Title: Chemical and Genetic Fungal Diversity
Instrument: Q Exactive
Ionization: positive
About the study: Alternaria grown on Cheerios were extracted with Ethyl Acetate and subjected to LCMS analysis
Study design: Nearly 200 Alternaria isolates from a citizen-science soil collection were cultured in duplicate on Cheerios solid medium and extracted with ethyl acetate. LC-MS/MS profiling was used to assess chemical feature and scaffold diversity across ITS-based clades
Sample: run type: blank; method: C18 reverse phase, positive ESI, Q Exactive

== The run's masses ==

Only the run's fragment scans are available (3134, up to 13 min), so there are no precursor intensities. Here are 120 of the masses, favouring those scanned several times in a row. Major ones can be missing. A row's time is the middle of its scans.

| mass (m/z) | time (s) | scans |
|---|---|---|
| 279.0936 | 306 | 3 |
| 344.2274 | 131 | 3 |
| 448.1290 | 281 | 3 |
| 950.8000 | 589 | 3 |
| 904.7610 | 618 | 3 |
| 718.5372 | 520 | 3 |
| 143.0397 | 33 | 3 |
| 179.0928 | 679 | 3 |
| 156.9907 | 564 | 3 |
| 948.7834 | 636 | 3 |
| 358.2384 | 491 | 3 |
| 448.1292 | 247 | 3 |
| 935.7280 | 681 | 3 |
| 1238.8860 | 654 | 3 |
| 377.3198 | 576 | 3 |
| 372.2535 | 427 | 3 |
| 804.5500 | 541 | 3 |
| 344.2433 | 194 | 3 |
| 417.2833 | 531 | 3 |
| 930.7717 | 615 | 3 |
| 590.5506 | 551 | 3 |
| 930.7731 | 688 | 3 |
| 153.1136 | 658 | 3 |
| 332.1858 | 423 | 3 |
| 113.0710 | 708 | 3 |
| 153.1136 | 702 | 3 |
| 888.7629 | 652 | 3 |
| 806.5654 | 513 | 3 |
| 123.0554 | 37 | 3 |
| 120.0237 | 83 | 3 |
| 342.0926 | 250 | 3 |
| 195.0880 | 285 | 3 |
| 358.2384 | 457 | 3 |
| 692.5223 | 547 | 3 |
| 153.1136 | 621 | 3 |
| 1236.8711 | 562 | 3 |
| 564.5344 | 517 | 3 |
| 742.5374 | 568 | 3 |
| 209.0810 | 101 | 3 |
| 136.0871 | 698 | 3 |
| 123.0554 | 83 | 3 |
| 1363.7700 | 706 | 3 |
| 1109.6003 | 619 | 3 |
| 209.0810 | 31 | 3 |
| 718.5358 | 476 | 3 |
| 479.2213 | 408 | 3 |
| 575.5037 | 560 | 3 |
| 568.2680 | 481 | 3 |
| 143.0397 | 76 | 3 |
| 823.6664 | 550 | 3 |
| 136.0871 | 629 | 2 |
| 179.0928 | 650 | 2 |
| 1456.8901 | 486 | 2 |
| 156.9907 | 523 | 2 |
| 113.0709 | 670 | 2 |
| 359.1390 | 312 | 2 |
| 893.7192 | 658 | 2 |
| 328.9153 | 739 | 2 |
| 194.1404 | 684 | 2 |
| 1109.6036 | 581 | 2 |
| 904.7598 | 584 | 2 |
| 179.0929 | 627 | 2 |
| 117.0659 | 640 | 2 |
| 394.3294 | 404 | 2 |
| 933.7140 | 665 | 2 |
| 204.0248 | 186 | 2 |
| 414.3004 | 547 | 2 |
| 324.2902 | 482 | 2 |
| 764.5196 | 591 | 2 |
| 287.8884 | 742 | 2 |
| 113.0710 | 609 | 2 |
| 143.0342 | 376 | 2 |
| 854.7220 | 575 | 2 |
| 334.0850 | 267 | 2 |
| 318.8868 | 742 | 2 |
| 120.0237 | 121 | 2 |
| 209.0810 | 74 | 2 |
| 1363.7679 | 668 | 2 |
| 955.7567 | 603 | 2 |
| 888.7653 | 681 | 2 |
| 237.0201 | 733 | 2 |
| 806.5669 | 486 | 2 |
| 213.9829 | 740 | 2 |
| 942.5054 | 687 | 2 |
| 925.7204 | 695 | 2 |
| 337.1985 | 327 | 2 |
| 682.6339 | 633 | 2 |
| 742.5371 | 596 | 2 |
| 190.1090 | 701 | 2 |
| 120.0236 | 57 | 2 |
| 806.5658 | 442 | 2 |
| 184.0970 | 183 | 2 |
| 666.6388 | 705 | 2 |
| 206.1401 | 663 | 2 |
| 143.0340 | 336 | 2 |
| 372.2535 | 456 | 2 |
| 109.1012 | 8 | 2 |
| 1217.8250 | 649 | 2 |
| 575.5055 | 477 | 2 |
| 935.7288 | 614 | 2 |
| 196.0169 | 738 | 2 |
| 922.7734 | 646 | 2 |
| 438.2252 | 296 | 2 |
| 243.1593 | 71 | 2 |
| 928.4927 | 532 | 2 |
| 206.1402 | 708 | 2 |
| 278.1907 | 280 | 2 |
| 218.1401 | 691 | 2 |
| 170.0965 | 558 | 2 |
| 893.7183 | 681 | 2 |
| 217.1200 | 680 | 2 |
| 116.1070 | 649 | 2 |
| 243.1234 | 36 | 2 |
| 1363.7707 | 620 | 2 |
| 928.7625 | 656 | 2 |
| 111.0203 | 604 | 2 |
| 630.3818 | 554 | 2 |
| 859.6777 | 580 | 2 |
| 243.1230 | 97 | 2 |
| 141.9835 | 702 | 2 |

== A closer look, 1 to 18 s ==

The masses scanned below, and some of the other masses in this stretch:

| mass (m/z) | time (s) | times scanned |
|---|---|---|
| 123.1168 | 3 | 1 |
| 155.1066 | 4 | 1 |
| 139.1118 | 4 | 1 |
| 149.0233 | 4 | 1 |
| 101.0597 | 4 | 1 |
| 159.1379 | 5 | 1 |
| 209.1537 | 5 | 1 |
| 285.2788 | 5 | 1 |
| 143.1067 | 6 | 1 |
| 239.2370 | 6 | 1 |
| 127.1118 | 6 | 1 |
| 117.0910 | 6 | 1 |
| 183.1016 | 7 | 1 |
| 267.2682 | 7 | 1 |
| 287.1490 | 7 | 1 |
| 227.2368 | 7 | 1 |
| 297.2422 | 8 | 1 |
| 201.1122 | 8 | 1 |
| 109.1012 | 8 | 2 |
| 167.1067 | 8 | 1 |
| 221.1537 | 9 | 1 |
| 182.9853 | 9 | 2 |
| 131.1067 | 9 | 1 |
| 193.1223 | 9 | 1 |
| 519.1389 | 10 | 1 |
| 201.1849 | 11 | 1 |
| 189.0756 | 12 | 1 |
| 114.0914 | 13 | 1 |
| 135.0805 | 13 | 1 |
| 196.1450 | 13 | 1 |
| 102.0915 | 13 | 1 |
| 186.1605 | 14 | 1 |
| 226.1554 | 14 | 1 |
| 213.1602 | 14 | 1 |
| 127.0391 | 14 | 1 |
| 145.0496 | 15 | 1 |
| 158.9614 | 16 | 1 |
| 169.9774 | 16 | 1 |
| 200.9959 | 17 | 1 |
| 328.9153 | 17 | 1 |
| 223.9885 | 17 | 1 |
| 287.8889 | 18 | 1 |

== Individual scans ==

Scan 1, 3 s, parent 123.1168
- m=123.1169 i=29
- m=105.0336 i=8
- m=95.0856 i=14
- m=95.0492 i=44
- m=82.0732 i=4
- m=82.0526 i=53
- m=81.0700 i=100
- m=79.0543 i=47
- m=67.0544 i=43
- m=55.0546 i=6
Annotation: Composition C9H15+; not identified further. Confidence 0.98.
Peaks: 123.1169 C9H15+ (precursor); 95.0856 C7H11+ loss of C2H4; 81.0700 C6H9+ loss of C3H6; 79.0543 C6H7+ loss of C3H8; 67.0544 C5H7+ loss of C4H8; 55.0546 C4H7+ loss of C5H8

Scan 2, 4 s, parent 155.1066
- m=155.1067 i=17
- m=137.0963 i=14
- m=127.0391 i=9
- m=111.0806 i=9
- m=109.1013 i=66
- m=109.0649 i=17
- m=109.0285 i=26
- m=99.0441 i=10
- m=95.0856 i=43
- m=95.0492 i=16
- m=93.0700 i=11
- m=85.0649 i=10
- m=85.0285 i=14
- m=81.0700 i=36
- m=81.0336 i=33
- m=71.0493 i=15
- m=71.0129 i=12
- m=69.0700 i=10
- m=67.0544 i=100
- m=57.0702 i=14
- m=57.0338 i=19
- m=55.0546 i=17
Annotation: C9H15O2+; most likely C9H14O2 as [M+H]+. No structure assigned. Confidence 0.83.
Peaks: 155.1067 C9H15O2+ (precursor); 137.0963 C9H13O+ loss of H2O; 111.0806 C7H11O+ loss of C2H4O; 109.1013 C8H13+ loss of CH2O2; 109.0649 C7H9O+ loss of C2H6O; 99.0441 C5H7O2+ loss of C4H8; 95.0856 C7H11+ loss of C2H4O2; 95.0492 C6H7O+ loss of C3H8O; 93.0700 C7H9+ loss of C2H6O2; 85.0649 C5H9O+ loss of C4H6O; 85.0285 C4H5O2+ loss of C5H10; 81.0700 C6H9+ loss of C3H6O2; 81.0336 C5H5O+ loss of C4H10O; 71.0493 C4H7O+ loss of C5H8O; 71.0129 C3H3O2+ loss of C6H12; 69.0700 C5H9+ loss of C4H6O2; 67.0544 C5H7+ loss of C4H8O2; 57.0702 C4H9+ loss of C5H6O2; 57.0338 C3H5O+ loss of C6H10O; 55.0546 C4H7+ loss of C5H8O2

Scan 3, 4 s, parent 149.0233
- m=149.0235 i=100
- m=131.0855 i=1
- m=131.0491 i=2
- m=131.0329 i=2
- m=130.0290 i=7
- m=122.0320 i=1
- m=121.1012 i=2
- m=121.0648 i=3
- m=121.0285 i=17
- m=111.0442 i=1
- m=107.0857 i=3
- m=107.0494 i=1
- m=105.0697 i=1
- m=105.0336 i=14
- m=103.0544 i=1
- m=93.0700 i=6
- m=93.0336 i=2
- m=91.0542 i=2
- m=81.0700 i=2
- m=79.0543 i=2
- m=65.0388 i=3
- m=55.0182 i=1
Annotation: Composition C8H5O3+; not identified further. Confidence 1.00.
Peaks: 149.0235 C8H5O3+ (precursor); 121.0285 C7H5O2+ loss of CO; 105.0336 C7H5O+ loss of CO2; 93.0336 C6H5O+ loss of C2O2; 65.0388 C5H5+ loss of C3O3

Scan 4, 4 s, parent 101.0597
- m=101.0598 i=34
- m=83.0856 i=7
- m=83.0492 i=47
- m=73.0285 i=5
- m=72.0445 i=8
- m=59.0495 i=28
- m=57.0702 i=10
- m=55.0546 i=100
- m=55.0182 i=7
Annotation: C5H9O2+; most likely C5H8O2 as [M+H]+. No structure assigned. Confidence 0.96. Class: Lactones.
Ranked candidates for C5H8O2 [M+H]+: 5-valerolactone, O=C1CCCCO1 38%; pent-2-enoic acid, CCC=CC(=O)O 9%; 4-ethyloxetan-2-one, CCC1CC(=O)O1 5%; something else 48%
Peaks: 101.0598 C5H9O2+ (precursor); 83.0492 C5H7O+ loss of H2O; 73.0285 C3H5O2+ loss of C2H4; 59.0495 C3H7O+ loss of C2H2O; 57.0702 C4H9+ loss of CO2; 55.0546 C4H7+ loss of CH2O2; 55.0182 C3H3O+ loss of C2H6O

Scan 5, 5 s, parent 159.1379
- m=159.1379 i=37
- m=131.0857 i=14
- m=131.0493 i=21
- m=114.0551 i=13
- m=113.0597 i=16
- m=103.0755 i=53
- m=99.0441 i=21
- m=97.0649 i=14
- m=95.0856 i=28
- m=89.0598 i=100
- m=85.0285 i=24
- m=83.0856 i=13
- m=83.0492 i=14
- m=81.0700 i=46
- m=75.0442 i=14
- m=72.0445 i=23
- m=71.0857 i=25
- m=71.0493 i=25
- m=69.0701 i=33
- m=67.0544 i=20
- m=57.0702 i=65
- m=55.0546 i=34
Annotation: C9H19O2+; most likely C9H18O2 as [M+H]+. No structure assigned. Confidence 0.99.
Ranked candidates for C9H18O2 [M+H]+: Perlargonic acid, CCCCCCCCC(=O)O 11%; 7-methyloctanoic acid, CC(C)CCCCCC(=O)O 9%; 4-Methyl-octanoic Acid, CCCCC(C)CCC(=O)O 4%; something else 76%
Peaks: 159.1379 C9H19O2+ (precursor); 103.0755 C5H11O2+ loss of C4H8; 97.0649 C6H9O+; 95.0856 C7H11+; 83.0856 C6H11+ loss of C3H8O2; 83.0492 C5H7O+; 81.0700 C6H9+; 75.0442 C3H7O2+ loss of C6H12; 71.0857 C5H11+ loss of C4H8O2; 71.0493 C4H7O+ loss of C5H12O; 69.0701 C5H9+ loss of C4H10O2; 67.0544 C5H7+; 57.0702 C4H9+ loss of C5H10O2; 55.0546 C4H7+ loss of C5H12O2

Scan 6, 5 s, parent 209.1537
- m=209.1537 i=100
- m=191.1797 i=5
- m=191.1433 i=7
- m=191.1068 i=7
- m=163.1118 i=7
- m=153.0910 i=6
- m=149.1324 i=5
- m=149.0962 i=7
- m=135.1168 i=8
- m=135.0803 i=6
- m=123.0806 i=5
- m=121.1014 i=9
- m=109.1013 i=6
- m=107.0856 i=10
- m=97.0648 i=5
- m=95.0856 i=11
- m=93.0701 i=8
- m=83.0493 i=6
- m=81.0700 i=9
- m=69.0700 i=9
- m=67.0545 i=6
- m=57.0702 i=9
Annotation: Composition C13H21O2+; not identified further. Confidence 1.00.
Peaks: 209.1537 C13H21O2+ (precursor); 191.1433 C13H19O+ loss of H2O; 163.1118 C11H15O+ loss of C2H6O; 153.0910 C9H13O2+ loss of C4H8; 149.1324 C11H17+ loss of C2H4O2; 149.0962 C10H13O+ loss of C3H8O; 135.1168 C10H15+ loss of C3H6O2; 135.0803 C9H11O+ loss of C4H10O; 123.0806 C8H11O+ loss of C5H10O; 121.1014 C9H13+ loss of C4H8O2; 109.1013 C8H13+ loss of C5H8O2; 107.0856 C8H11+ loss of C5H10O2; 97.0648 C6H9O+ loss of C7H12O; 95.0856 C7H11+ loss of C6H10O2; 93.0701 C7H9+ loss of C6H12O2; 83.0493 C5H7O+ loss of C8H14O; 81.0700 C6H9+ loss of C7H12O2; 69.0700 C5H9+ loss of C8H12O2; 67.0545 C5H7+ loss of C8H14O2; 57.0702 C4H9+ loss of C9H12O2

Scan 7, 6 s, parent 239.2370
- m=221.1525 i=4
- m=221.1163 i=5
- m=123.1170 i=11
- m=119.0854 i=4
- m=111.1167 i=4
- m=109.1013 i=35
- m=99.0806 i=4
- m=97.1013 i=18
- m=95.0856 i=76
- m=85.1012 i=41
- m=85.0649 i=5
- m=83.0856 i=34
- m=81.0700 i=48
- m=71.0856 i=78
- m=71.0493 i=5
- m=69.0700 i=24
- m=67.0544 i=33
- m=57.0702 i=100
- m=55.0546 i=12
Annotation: Composition C16H31O+; not identified further. Confidence 1.00. Class: Fatty Acyls.
Peaks: 123.1170 C9H15+ loss of C7H16O; 111.1167 C8H15+ loss of C8H16O; 109.1013 C8H13+ loss of C8H18O; 99.0806 C6H11O+ loss of C10H20; 97.1013 C7H13+ loss of C9H18O; 95.0856 C7H11+ loss of C9H20O; 85.1012 C6H13+ loss of C10H18O; 85.0649 C5H9O+ loss of C11H22; 83.0856 C6H11+ loss of C10H20O; 81.0700 C6H9+ loss of C10H22O; 71.0856 C5H11+ loss of C11H20O; 71.0493 C4H7O+ loss of C12H24; 69.0700 C5H9+ loss of C11H22O; 67.0544 C5H7+ loss of C11H24O; 57.0702 C4H9+ loss of C12H22O; 55.0546 C4H7+ loss of C12H24O

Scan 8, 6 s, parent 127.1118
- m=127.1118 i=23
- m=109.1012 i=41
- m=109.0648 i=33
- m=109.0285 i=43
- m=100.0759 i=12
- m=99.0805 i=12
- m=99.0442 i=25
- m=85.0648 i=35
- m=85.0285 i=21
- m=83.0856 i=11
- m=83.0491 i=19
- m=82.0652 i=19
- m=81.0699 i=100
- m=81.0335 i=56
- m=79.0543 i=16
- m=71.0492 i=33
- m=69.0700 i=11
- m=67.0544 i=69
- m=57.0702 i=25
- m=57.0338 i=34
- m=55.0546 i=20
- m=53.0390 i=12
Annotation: C8H15O+; most likely C8H14O as [M+H]+. No structure assigned. Confidence 0.98.
Peaks: 127.1118 C8H15O+ (precursor); 109.1012 C8H13+ loss of H2O; 99.0805 C6H11O+ loss of C2H4; 85.0648 C5H9O+ loss of C3H6; 83.0856 C6H11+ loss of C2H4O; 83.0491 C5H7O+ loss of C3H8; 81.0699 C6H9+ loss of C2H6O; 79.0543 C6H7+; 71.0492 C4H7O+ loss of C4H8; 69.0700 C5H9+ loss of C3H6O; 67.0544 C5H7+ loss of C3H8O; 57.0702 C4H9+ loss of C4H6O; 57.0338 C3H5O+ loss of C5H10; 55.0546 C4H7+ loss of C4H8O; 53.0390 C4H5+ loss of C4H10O

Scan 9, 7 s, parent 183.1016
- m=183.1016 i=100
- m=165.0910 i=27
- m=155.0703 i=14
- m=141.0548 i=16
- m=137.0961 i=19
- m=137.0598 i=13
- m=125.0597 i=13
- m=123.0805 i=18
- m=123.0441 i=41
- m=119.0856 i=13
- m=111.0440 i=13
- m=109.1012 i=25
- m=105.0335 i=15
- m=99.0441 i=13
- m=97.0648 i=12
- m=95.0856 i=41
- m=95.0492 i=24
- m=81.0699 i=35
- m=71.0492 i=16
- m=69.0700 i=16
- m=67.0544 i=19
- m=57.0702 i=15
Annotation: Composition C10H15O3+; not identified further. Confidence 1.00.
Peaks: 183.1016 C10H15O3+ (precursor); 165.0910 C10H13O2+ loss of H2O; 155.0703 C8H11O3+ loss of C2H4; 141.0548 C7H9O3+ loss of C3H6; 137.0961 C9H13O+ loss of CH2O2; 137.0598 C8H9O2+ loss of C2H6O; 125.0597 C7H9O2+ loss of C3H6O; 123.0805 C8H11O+ loss of C2H4O2; 123.0441 C7H7O2+ loss of C3H8O; 119.0856 C9H11+ loss of CH2O2 + H2O; 111.0440 C6H7O2+ loss of C4H8O; 109.1012 C8H13+ loss of C2H2O3; 105.0335 C7H5O+; 99.0441 C5H7O2+ loss of C5H8O; 97.0648 C6H9O+ loss of C4H6O2; 95.0856 C7H11+ loss of C3H4O3; 95.0492 C6H7O+ loss of C4H8O2; 81.0699 C6H9+ loss of C4H6O3; 71.0492 C4H7O+ loss of C6H8O2; 69.0700 C5H9+ loss of C5H6O3; 67.0544 C5H7+ loss of C5H8O3; 57.0702 C4H9+ loss of C6H6O3

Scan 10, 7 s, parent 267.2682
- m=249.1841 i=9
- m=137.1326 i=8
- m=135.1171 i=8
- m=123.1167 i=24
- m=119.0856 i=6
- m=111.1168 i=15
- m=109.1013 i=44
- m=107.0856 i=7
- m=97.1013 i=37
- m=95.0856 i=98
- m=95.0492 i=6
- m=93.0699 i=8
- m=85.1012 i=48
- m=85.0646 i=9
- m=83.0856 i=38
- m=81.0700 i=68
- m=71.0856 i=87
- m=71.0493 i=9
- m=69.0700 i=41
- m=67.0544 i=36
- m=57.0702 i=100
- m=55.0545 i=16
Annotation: Composition C18H35O+; not identified further. Confidence 1.00.
Ranked candidates for C18H34O [M+H]+: octadec-1-yn-3-ol, C#CC(O)CCCCCCCCCCCCCCC 5%; octadec-1-en-5-one, C=CCCC(=O)CCCCCCCCCCCCC 5%; octadec-17-en-6-one, C=CCCCCCCCCCCC(=O)CCCCC 4%; something else 86%
Peaks: 137.1326 C10H17+ loss of C8H18O; 135.1171 C10H15+; 123.1167 C9H15+ loss of C9H20O; 111.1168 C8H15+ loss of C10H20O; 109.1013 C8H13+ loss of C10H22O; 107.0856 C8H11+; 97.1013 C7H13+ loss of C11H22O; 95.0856 C7H11+ loss of C11H24O; 93.0699 C7H9+; 85.1012 C6H13+ loss of C12H22O; 85.0646 C5H9O+ loss of C13H26; 83.0856 C6H11+ loss of C12H24O; 81.0700 C6H9+ loss of C12H26O; 71.0856 C5H11+ loss of C13H24O; 71.0493 C4H7O+ loss of C14H28; 69.0700 C5H9+ loss of C13H26O; 67.0544 C5H7+; 57.0702 C4H9+; 55.0545 C4H7+

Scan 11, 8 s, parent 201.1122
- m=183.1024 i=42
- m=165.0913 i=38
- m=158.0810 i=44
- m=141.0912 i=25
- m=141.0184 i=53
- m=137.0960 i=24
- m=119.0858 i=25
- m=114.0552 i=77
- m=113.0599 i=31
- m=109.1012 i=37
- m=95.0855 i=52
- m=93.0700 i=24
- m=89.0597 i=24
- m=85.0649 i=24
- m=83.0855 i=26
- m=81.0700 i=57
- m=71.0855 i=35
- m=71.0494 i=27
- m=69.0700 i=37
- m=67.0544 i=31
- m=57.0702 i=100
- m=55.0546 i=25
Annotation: C10H17O4+; most likely C10H16O4 as [M+H]+. No structure assigned. Confidence 0.92.
Peaks: 183.1024 C10H15O3+ loss of H2O; 165.0913 C10H13O2+ loss of 2 H2O; 141.0912 C8H13O2+ loss of C2H4O2; 137.0960 C9H13O+ loss of CH2O2 + H2O; 119.0858 C9H11+; 113.0599 C6H9O2+ loss of C4H8O2; 109.1012 C8H13+ loss of C2H4O4; 95.0855 C7H11+ loss of C3H6O4; 93.0700 C7H9+ loss of C3H8O4; 89.0597 C4H9O2+ loss of C6H8O2; 85.0649 C5H9O+ loss of C5H8O3; 83.0855 C6H11+ loss of C4H6O4; 81.0700 C6H9+ loss of C4H8O4; 71.0855 C5H11+ loss of C5H6O4; 71.0494 C4H7O+ loss of C6H10O3; 69.0700 C5H9+ loss of C5H8O4; 67.0544 C5H7+ loss of C5H10O4; 57.0702 C4H9+ loss of C6H8O4; 55.0546 C4H7+ loss of C6H10O4

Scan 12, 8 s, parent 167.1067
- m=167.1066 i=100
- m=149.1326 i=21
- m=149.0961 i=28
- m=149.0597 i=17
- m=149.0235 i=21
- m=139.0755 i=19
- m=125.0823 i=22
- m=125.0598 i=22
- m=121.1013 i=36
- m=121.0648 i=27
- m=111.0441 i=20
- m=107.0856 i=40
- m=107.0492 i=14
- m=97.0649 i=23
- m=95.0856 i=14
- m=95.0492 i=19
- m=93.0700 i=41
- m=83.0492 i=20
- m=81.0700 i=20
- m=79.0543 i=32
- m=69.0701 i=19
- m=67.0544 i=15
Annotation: Composition C10H15O2+; not identified further. Confidence 0.98.
Peaks: 167.1066 C10H15O2+ (precursor); 149.0961 C10H13O+ loss of H2O; 139.0755 C8H11O2+ loss of C2H4; 125.0598 C7H9O2+ loss of C3H6; 121.1013 C9H13+ loss of CH2O2; 121.0648 C8H9O+ loss of C2H6O; 111.0441 C6H7O2+ loss of C4H8; 107.0856 C8H11+ loss of C2H4O2; 107.0492 C7H7O+ loss of C3H8O; 97.0649 C6H9O+ loss of C4H6O; 95.0856 C7H11+ loss of C3H4O2; 95.0492 C6H7O+ loss of C4H8O; 93.0700 C7H9+ loss of C3H6O2; 83.0492 C5H7O+ loss of C5H8O; 81.0700 C6H9+ loss of C4H6O2; 79.0543 C6H7+ loss of C4H8O2; 69.0701 C5H9+ loss of C5H6O2; 67.0544 C5H7+ loss of C5H8O2

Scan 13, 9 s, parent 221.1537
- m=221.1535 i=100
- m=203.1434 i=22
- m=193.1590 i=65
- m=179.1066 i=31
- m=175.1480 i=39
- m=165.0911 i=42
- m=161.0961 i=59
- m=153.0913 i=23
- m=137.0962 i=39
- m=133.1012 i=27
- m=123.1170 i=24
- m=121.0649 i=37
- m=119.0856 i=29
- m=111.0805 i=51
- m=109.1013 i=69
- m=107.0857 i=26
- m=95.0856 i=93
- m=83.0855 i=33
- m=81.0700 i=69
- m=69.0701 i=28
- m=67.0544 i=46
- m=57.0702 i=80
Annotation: Composition C14H21O2+; not identified further. Confidence 1.00.
Peaks: 221.1535 C14H21O2+ (precursor); 203.1434 C14H19O+ loss of H2O; 193.1590 C13H21O+ loss of CO; 179.1066 C11H15O2+ loss of C3H6; 175.1480 C13H19+ loss of CH2O2; 165.0911 C10H13O2+ loss of C4H8; 161.0961 C11H13O+ loss of C3H8O; 153.0913 C9H13O2+ loss of C5H8; 137.0962 C9H13O+ loss of C5H8O; 133.1012 C10H13+ loss of C4H8O2; 123.1170 C9H15+ loss of C5H6O2; 121.0649 C8H9O+ loss of C6H12O; 119.0856 C9H11+ loss of C5H10O2; 111.0805 C7H11O+ loss of C7H10O; 109.1013 C8H13+ loss of C6H8O2; 107.0857 C8H11+ loss of C6H10O2; 95.0856 C7H11+ loss of C7H10O2; 83.0855 C6H11+ loss of C8H10O2; 81.0700 C6H9+ loss of C8H12O2; 69.0701 C5H9+ loss of C9H12O2; 67.0544 C5H7+ loss of C9H14O2; 57.0702 C4H9+ loss of C10H12O2

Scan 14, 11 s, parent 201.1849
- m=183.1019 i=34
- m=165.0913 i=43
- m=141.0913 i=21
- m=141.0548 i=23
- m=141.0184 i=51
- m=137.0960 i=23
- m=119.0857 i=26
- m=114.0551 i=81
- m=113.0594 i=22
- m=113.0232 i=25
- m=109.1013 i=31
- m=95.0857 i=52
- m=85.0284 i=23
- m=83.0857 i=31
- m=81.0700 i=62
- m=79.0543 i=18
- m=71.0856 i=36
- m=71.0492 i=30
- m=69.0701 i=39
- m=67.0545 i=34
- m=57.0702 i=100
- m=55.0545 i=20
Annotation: Composition C12H25O2+; not identified further. Confidence 0.99.
Peaks: 109.1013 C8H13+; 95.0857 C7H11+; 83.0857 C6H11+ loss of C6H14O2; 81.0700 C6H9+; 79.0543 C6H7+; 71.0856 C5H11+ loss of C7H14O2; 71.0492 C4H7O+ loss of C8H18O; 69.0701 C5H9+ loss of C7H16O2; 67.0545 C5H7+; 57.0702 C4H9+ loss of C8H16O2; 55.0545 C4H7+ loss of C8H18O2

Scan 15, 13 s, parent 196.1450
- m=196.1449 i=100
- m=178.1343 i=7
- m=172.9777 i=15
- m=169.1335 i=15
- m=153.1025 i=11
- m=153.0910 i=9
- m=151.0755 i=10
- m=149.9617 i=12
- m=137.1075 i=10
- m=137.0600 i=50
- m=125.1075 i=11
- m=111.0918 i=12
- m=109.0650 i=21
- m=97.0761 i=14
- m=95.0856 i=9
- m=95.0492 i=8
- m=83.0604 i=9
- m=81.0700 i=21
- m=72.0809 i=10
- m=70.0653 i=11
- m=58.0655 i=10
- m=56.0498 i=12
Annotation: Best ion formula, uncertain: C10H18N3O+. This spectrum alone may not be enough to confirm it. Confidence 0.63.
Peaks: 196.1449 C10H18N3O+ (precursor); 178.1343 C10H16N3+ loss of H2O; 169.1335 C9H17N2O+ loss of HCN; 153.1025 C8H13N2O+ loss of C2H5N; 137.1075 C8H13N2+ loss of C2H5NO; 125.1075 C7H13N2+ loss of C3H5NO; 111.0918 C6H11N2+ loss of C4H7NO; 109.0650 C7H9O+ loss of C3H9N3; 97.0761 C5H9N2+ loss of C5H9NO; 95.0856 C7H11+ loss of C3H7N3O; 95.0492 C6H7O+ loss of C4H11N3; 83.0604 C4H7N2+ loss of C6H11NO; 81.0700 C6H9+ loss of C4H9N3O; 72.0809 C4H10N+ loss of C6H8N2O; 70.0653 C4H8N+ loss of C6H10N2O; 58.0655 C3H8N+ loss of C7H10N2O; 56.0498 C3H6N+ loss of C7H12N2O

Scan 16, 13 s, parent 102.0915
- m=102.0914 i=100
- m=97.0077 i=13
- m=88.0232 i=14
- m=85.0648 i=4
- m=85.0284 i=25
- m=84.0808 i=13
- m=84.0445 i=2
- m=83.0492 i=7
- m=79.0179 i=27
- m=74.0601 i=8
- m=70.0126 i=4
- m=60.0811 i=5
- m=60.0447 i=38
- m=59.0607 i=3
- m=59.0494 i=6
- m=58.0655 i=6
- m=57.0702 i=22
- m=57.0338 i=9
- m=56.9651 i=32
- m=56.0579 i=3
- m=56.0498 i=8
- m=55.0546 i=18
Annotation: Composition C5H12NO+; not identified further. Confidence 1.00.
Peaks: 102.0914 C5H12NO+ (precursor); 85.0648 C5H9O+ loss of NH3; 84.0808 C5H10N+ loss of H2O; 74.0601 C3H8NO+ loss of C2H4; 60.0811 C3H10N+ loss of C2H2O; 60.0447 C2H6NO+ loss of C3H6; 59.0494 C3H7O+ loss of C2H5N; 58.0655 C3H8N+ loss of C2H4O; 57.0702 C4H9+ loss of CH3NO; 57.0338 C3H5O+ loss of C2H7N; 56.0498 C3H6N+ loss of C2H6O; 55.0546 C4H7+ loss of CH5NO

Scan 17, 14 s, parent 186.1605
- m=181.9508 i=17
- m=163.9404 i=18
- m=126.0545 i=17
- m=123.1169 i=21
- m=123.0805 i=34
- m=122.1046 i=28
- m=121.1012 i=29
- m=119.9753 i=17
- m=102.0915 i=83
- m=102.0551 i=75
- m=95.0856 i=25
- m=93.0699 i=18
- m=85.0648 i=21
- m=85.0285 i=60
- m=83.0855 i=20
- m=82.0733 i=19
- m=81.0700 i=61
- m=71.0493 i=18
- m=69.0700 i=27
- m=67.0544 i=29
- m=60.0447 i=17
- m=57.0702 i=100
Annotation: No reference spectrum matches. Formula: undetermined. Fragments with one fitting formula: 102.0915 C5H12NO+, 95.0856 C7H11+, 85.0648 C5H9O+, 83.0855 C6H11+, 81.0700 C6H9+, 71.0493 C4H7O+, 69.0700 C5H9+, 67.0544 C5H7+, 60.0447 C2H6NO+, 57.0702 C4H9+.

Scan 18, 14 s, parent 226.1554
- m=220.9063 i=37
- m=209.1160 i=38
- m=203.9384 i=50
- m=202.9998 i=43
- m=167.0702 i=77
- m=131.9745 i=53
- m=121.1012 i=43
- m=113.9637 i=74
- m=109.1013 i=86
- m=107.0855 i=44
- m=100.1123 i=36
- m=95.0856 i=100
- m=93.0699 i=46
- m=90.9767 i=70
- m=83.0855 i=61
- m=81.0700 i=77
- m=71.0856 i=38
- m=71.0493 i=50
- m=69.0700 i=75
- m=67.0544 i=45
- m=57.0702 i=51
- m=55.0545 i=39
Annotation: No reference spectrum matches. Formula: undetermined. Fragments with one fitting formula: 121.1012 C9H13+, 109.1013 C8H13+, 107.0855 C8H11+, 100.1123 C6H14N+, 95.0856 C7H11+, 93.0699 C7H9+, 83.0855 C6H11+, 81.0700 C6H9+, 71.0856 C5H11+, 71.0493 C4H7O+, 69.0700 C5H9+, 67.0544 C5H7+, 57.0702 C4H9+, 55.0545 C4H7+.

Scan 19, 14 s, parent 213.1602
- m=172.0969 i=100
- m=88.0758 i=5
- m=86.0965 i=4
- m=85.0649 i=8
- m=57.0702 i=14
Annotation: Best ion formula, uncertain: C11H21N2O2+. This spectrum alone may not be enough to confirm it. Much of the strong signal is not assigned to this ion.

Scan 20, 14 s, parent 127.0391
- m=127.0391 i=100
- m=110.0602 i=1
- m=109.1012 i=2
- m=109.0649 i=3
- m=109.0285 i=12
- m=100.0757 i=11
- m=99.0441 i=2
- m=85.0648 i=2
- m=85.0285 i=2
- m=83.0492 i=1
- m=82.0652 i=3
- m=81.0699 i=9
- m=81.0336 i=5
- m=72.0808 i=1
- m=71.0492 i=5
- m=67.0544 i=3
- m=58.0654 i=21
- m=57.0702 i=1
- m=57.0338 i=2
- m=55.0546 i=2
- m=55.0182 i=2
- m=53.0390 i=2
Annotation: Composition C6H7O3+; not identified further.

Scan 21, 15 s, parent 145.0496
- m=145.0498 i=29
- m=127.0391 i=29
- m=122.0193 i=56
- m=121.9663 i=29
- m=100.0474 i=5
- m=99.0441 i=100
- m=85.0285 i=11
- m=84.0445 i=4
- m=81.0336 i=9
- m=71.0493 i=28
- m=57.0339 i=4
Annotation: Composition C6H9O4+; not identified further. Confidence 1.00.
Peaks: 145.0498 C6H9O4+ (precursor); 127.0391 C6H7O3+ loss of H2O; 99.0441 C5H7O2+ loss of CH2O2; 85.0285 C4H5O2+ loss of C2H4O2; 81.0336 C5H5O+ loss of CH2O2 + H2O; 71.0493 C4H7O+ loss of C2H2O3; 57.0339 C3H5O+ loss of C3H4O3

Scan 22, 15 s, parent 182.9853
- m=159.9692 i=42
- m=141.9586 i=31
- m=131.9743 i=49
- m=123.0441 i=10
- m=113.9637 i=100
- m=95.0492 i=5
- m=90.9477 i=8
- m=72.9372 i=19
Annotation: Reads as inorganic or metal-containing ion. Confidence 0.80.

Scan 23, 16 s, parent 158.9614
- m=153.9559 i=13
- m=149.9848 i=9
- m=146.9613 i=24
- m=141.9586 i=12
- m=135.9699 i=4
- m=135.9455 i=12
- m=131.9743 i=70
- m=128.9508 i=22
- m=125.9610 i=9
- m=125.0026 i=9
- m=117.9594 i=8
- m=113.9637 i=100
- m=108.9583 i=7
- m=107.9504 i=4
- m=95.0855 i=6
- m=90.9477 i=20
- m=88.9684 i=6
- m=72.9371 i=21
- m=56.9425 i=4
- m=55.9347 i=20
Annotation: Reads as salt cluster ion. Confidence 0.80.

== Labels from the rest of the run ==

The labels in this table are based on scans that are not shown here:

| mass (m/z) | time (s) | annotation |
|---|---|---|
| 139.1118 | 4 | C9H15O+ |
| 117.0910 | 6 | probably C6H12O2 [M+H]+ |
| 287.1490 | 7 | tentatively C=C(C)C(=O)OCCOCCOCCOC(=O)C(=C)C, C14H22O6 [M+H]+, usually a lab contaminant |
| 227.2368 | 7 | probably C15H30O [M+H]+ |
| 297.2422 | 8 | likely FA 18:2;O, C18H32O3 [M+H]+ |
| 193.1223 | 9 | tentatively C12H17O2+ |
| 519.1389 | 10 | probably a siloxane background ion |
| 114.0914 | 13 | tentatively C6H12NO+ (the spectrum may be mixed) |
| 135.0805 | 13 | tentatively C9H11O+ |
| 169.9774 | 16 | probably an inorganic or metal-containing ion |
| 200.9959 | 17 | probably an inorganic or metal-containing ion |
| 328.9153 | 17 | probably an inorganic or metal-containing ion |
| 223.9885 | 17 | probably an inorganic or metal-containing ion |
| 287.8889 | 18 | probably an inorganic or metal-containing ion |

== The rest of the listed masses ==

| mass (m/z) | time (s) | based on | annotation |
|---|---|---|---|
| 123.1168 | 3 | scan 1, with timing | probably [M+H-2H2O]+ of the molecule that gives 159.1379 (C9H18O2) |
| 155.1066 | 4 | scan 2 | probably C9H14O2 [M+H]+ |
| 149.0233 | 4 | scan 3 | C8H5O3+ |
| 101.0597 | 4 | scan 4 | probably C5H8O2 [M+H]+ |
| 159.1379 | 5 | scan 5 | probably C9H18O2 [M+H]+ |
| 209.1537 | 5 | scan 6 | C13H21O2+ |
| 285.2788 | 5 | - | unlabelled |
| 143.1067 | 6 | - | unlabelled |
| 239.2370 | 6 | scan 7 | C16H31O+ |
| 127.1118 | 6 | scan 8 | probably C8H14O [M+H]+ |
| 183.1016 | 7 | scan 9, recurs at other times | C10H15O3+ (perhaps background, or a peak's tail) |
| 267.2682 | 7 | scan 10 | C18H35O+ |
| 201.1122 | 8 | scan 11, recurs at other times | probably C10H16O4 [M+H]+ (perhaps background, or a peak's tail) |
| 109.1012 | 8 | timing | probably [M+H-H2O]+ of the molecule that gives 127.1118 (C8H14O) |
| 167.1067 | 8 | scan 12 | C10H15O2+ |
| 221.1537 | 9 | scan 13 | C14H21O2+ |
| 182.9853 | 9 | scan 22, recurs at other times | probably an inorganic or metal-containing ion (perhaps background, or a peak's tail) |
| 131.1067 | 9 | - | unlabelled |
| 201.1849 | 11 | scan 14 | C12H25O2+ |
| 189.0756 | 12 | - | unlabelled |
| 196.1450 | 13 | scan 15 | tentatively C10H18N3O+ |
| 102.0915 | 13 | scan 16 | C5H12NO+ |
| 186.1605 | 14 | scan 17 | unlabelled |
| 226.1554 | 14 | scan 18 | unlabelled |
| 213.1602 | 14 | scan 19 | tentatively C11H21N2O2+ (the spectrum may be mixed) |
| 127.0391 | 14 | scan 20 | probably C6H7O3+ |
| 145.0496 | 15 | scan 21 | C6H9O4+ |
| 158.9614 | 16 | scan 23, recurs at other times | probably a salt cluster ion (perhaps background, or a peak's tail) |

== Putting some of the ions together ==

- At 5 s, 2 masses probably come from one molecule, C9H18O2: 159.1379 [M+H]+ and 123.1168 [M+H-2H2O]+.
- At 6 s, 2 masses probably come from one molecule, C8H14O: 127.1118 [M+H]+ and 109.1012 [M+H-H2O]+.